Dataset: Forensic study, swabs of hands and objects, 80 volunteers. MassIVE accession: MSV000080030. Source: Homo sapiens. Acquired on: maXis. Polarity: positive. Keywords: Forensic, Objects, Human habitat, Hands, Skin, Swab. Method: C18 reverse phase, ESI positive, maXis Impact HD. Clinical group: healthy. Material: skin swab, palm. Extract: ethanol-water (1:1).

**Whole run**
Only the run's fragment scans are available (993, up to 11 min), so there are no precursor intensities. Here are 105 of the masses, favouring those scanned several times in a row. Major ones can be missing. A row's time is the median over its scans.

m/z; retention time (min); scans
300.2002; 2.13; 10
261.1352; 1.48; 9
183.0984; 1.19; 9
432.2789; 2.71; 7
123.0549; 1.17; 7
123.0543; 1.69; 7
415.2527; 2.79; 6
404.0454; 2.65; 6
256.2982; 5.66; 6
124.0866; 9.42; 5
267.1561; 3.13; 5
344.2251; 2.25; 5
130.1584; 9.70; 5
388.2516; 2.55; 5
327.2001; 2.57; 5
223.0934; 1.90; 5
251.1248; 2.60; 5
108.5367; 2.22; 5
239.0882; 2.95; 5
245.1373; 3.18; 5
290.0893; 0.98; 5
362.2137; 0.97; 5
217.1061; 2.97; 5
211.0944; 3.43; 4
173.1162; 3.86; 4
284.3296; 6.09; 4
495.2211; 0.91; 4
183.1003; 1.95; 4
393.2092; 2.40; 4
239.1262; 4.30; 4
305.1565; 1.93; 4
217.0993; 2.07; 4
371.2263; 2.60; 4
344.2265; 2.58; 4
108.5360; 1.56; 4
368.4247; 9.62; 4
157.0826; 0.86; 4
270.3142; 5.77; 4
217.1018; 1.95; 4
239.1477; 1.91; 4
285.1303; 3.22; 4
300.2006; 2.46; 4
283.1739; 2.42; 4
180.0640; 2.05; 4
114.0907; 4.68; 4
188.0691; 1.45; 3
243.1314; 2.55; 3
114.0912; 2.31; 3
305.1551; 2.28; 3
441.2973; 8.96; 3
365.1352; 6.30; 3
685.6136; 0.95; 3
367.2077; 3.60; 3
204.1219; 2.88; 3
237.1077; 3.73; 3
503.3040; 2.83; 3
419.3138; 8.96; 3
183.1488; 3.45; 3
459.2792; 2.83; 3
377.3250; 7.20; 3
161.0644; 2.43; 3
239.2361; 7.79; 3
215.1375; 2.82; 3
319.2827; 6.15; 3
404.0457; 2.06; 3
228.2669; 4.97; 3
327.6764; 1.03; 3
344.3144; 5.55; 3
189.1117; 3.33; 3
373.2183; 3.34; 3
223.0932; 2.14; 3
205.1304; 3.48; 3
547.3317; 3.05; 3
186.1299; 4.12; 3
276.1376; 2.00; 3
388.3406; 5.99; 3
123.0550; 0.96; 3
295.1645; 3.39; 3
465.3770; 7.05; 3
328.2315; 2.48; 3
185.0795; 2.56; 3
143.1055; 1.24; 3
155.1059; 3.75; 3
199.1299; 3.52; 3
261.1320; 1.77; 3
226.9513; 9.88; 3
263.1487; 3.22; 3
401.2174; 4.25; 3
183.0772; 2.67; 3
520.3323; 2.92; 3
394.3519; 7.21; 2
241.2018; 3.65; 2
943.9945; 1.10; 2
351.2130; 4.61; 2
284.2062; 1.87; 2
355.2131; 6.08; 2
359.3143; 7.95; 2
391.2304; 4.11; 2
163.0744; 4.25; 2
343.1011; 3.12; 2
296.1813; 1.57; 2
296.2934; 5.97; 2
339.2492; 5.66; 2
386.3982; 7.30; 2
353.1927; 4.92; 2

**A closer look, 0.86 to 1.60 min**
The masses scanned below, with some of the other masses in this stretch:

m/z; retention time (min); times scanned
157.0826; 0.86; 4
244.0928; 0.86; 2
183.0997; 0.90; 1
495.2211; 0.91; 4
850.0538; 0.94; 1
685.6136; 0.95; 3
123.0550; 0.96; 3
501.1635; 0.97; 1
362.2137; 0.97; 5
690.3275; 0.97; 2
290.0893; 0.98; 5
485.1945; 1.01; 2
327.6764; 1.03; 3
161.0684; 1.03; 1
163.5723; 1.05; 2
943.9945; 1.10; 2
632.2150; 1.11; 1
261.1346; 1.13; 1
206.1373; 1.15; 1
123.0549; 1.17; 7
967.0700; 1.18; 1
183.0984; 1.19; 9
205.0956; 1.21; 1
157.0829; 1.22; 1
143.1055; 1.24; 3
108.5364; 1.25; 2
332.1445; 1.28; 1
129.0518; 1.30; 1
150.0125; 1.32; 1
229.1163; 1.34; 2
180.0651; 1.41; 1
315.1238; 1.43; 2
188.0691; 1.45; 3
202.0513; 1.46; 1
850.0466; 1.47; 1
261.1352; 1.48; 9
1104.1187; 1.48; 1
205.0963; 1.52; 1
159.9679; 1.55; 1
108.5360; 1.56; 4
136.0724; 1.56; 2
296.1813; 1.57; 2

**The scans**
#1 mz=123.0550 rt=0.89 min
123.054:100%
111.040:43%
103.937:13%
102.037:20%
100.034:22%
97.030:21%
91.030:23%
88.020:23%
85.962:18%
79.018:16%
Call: Losses from the precursor: CH4O to 91.030. Likely formula C6H6N2O ([M+H]+, ion C6H7N2O+).

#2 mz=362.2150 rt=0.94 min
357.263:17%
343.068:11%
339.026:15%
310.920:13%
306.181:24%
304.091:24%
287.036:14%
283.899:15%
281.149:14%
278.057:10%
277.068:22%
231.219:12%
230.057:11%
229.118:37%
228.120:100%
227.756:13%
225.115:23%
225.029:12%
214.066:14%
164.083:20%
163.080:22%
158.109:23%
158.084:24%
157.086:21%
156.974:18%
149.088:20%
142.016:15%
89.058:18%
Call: Small ions: 157.086 C8H13O3+, 89.058 C4H9O2+. Possible markers: 89.058 (polyethylene glycol unit).

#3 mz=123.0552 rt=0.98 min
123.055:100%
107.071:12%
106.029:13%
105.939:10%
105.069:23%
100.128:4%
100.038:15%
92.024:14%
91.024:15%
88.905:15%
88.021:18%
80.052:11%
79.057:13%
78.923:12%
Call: Losses from the precursor: NH3 to 106.029. Ion formula probably C6H7N2O+. This scan alone may not settle the call.

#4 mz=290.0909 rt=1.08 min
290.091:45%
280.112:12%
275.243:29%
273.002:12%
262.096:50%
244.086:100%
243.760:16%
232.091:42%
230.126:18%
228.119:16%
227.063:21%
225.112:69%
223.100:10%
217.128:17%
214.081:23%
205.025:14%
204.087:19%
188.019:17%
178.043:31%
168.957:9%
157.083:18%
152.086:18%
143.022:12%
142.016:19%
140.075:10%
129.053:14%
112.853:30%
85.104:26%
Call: Losses from the precursor: CO to 262.096, CH2O2 to 244.086.

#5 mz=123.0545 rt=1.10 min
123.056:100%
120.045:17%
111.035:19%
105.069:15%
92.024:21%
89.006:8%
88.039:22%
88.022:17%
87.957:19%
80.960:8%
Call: Ion formula probably C6H7N2O+. This scan alone may not settle the call.

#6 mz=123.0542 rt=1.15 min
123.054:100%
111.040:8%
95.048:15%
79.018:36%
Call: Ion formula probably C6H7N2O+. Estimated probability 0.51.

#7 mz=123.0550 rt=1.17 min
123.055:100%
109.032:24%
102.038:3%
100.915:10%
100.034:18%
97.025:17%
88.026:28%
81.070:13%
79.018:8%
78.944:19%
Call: Likely formula C6H6N2O ([M+H]+, ion C6H7N2O+). Some main peaks are unassigned, so the spectrum may be mixed.

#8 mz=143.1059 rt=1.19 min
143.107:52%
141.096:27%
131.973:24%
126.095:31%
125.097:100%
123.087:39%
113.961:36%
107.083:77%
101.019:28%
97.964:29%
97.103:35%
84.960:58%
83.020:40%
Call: Likely formula C8H14O2 ([M+H]+, ion C8H15O2+). Some main peaks are unassigned, so the spectrum may be mixed.

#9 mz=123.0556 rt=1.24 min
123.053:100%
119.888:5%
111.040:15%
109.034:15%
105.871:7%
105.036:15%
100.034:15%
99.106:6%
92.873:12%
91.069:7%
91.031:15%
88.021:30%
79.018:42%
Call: Ion formula probably C6H7N2O+. This scan alone may not settle the call.

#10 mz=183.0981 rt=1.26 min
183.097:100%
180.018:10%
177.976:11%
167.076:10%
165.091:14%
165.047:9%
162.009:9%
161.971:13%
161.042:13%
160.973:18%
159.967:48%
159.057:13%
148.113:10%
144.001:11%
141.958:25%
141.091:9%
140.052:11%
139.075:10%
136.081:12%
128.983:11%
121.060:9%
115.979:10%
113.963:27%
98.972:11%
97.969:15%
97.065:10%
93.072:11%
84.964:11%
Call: Ion formula probably C6H11N6O+. This spectrum alone may not be enough to confirm it. Some main peaks are unassigned, so the spectrum may be mixed.

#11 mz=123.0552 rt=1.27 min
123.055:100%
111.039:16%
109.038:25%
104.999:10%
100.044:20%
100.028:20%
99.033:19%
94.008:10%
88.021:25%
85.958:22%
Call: Ion formula probably C6H7N2O+.

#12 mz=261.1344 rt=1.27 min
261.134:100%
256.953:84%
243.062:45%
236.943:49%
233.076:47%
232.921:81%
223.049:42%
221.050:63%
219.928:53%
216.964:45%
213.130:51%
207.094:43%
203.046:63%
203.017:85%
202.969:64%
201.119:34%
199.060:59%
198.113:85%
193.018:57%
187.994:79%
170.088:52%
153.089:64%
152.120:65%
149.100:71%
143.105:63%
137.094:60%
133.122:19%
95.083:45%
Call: Losses from the precursor: CH4S to 213.130. Small ions: 133.122 C7H17O2+.

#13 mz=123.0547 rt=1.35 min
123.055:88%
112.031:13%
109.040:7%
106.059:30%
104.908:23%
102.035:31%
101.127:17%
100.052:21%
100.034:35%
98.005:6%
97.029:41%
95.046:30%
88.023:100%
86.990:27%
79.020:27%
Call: Ion formula probably C6H7N2O+. This scan alone may not settle the call. Some main peaks are unassigned, so the spectrum may be mixed.

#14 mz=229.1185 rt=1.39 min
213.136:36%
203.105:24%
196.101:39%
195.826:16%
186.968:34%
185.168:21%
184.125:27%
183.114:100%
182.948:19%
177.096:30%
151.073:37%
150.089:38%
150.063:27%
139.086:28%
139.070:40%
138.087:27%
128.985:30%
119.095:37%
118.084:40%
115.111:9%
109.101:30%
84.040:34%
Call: Losses from the precursor: CH2O2 to 183.114, C6H6 to 151.073. Small ions: 109.101 C8H13+.

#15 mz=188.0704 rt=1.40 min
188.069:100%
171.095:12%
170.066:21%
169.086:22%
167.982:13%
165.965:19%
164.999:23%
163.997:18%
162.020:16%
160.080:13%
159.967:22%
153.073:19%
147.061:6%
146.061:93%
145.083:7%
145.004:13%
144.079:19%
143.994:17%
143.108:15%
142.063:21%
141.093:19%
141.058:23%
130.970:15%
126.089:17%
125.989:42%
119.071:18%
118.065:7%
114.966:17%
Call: Ion formula C11H10NO2+; adduct and structure open. This scan alone may not settle the call. Some main peaks are unassigned, so the spectrum may be mixed.

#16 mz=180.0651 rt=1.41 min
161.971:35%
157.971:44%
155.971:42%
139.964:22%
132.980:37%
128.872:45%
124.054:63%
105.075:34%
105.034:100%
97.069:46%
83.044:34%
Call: Losses from the precursor: C2H5NO2 to 105.034. Ion formula probably C9H10NO3+. Some main peaks are unassigned, so the spectrum may be mixed.

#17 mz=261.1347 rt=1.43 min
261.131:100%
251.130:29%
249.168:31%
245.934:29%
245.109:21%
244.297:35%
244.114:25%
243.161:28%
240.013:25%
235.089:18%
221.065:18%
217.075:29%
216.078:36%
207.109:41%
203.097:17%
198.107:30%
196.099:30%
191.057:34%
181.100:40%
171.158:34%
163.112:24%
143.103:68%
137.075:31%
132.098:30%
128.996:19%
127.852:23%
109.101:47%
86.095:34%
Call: Losses from the precursor: C2H7N to 216.078. Small ions: 109.101 C8H13+, 86.095 C5H12N+. Possible markers: 86.095 (leucine or isoleucine immonium).

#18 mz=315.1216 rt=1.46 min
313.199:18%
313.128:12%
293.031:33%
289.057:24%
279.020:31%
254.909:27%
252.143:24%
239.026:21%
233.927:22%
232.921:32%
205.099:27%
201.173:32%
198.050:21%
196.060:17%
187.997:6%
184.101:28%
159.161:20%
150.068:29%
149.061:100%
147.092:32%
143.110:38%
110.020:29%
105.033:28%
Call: Likely formula C18H18O5 ([M+H]+, ion C18H19O5+). Some main peaks are unassigned, so the spectrum may be mixed.

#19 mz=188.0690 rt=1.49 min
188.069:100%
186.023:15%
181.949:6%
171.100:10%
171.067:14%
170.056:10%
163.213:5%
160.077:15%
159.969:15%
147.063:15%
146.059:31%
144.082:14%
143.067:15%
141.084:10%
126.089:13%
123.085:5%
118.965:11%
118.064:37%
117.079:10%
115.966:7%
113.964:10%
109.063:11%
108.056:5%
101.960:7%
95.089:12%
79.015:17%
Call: Losses from the precursor: C2H2O to 146.059. Ion formula probably C11H10NO2+.

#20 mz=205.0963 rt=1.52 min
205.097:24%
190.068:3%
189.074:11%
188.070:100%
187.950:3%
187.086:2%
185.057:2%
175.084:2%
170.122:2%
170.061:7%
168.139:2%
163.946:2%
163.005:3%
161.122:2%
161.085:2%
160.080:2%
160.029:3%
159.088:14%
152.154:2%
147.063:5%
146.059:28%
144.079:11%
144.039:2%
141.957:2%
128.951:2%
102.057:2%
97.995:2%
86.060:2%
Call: Losses from the precursor: NH3 to 188.070. [M+H]+ of C11H12N2O2, probably Tryptophan, NC(Cc1c[nH]c2ccccc12)C(=O)O. This scan alone may not settle the call. Estimated probability 0.86.
Ranked candidates for C11H12N2O2 [M+H]+: Tryptophan, NC(Cc1c[nH]c2ccccc12)C(=O)O 0.86; other 0.14

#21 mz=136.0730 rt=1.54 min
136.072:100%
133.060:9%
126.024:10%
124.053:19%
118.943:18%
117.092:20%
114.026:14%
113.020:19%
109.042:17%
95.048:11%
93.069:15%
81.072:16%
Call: Ion formula probably C6H11NNaO+. This scan alone may not settle the call.

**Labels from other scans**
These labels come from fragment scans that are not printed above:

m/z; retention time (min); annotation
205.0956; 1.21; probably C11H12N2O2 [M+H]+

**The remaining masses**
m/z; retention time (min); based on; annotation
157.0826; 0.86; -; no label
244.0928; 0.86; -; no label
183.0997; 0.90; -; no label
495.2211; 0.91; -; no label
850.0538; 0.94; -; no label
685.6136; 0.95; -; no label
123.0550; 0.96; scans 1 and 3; probably C6H6N2O [M+H]+
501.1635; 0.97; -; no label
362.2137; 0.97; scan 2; no label
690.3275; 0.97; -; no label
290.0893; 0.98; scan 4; no label
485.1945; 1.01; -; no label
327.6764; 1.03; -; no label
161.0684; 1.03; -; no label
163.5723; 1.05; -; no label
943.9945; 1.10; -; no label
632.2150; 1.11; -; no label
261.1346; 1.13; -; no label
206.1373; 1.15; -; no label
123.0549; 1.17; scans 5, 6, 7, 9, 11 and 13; probably C6H6N2O [M+H]+ (the spectrum may be mixed)
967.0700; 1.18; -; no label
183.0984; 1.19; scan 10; tentatively C6H11N6O+ (the spectrum may be mixed)
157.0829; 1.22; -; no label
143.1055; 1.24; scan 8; probably C8H14O2 [M+H]+ (the spectrum may be mixed)
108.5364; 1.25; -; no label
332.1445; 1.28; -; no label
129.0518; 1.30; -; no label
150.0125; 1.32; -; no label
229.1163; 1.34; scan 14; no label
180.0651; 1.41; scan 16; tentatively C9H10NO3+ (the spectrum may be mixed)
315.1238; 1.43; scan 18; probably C18H18O5 [M+H]+ (the spectrum may be mixed)
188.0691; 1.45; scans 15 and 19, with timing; probably [M+H-NH3]+ of the molecule that gives 205.0963 (likely Tryptophan)
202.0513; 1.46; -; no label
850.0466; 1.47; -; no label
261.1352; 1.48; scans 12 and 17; no label
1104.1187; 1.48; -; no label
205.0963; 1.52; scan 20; likely Tryptophan, C11H12N2O2 [M+H]+
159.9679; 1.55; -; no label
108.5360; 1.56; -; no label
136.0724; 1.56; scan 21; tentatively C6H11NNaO+
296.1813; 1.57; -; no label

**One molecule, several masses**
- At 1.52 min, 2 masses probably come from one molecule, likely Tryptophan (C11H12N2O2): 205.0963 [M+H]+ and 188.0691 [M+H-NH3]+.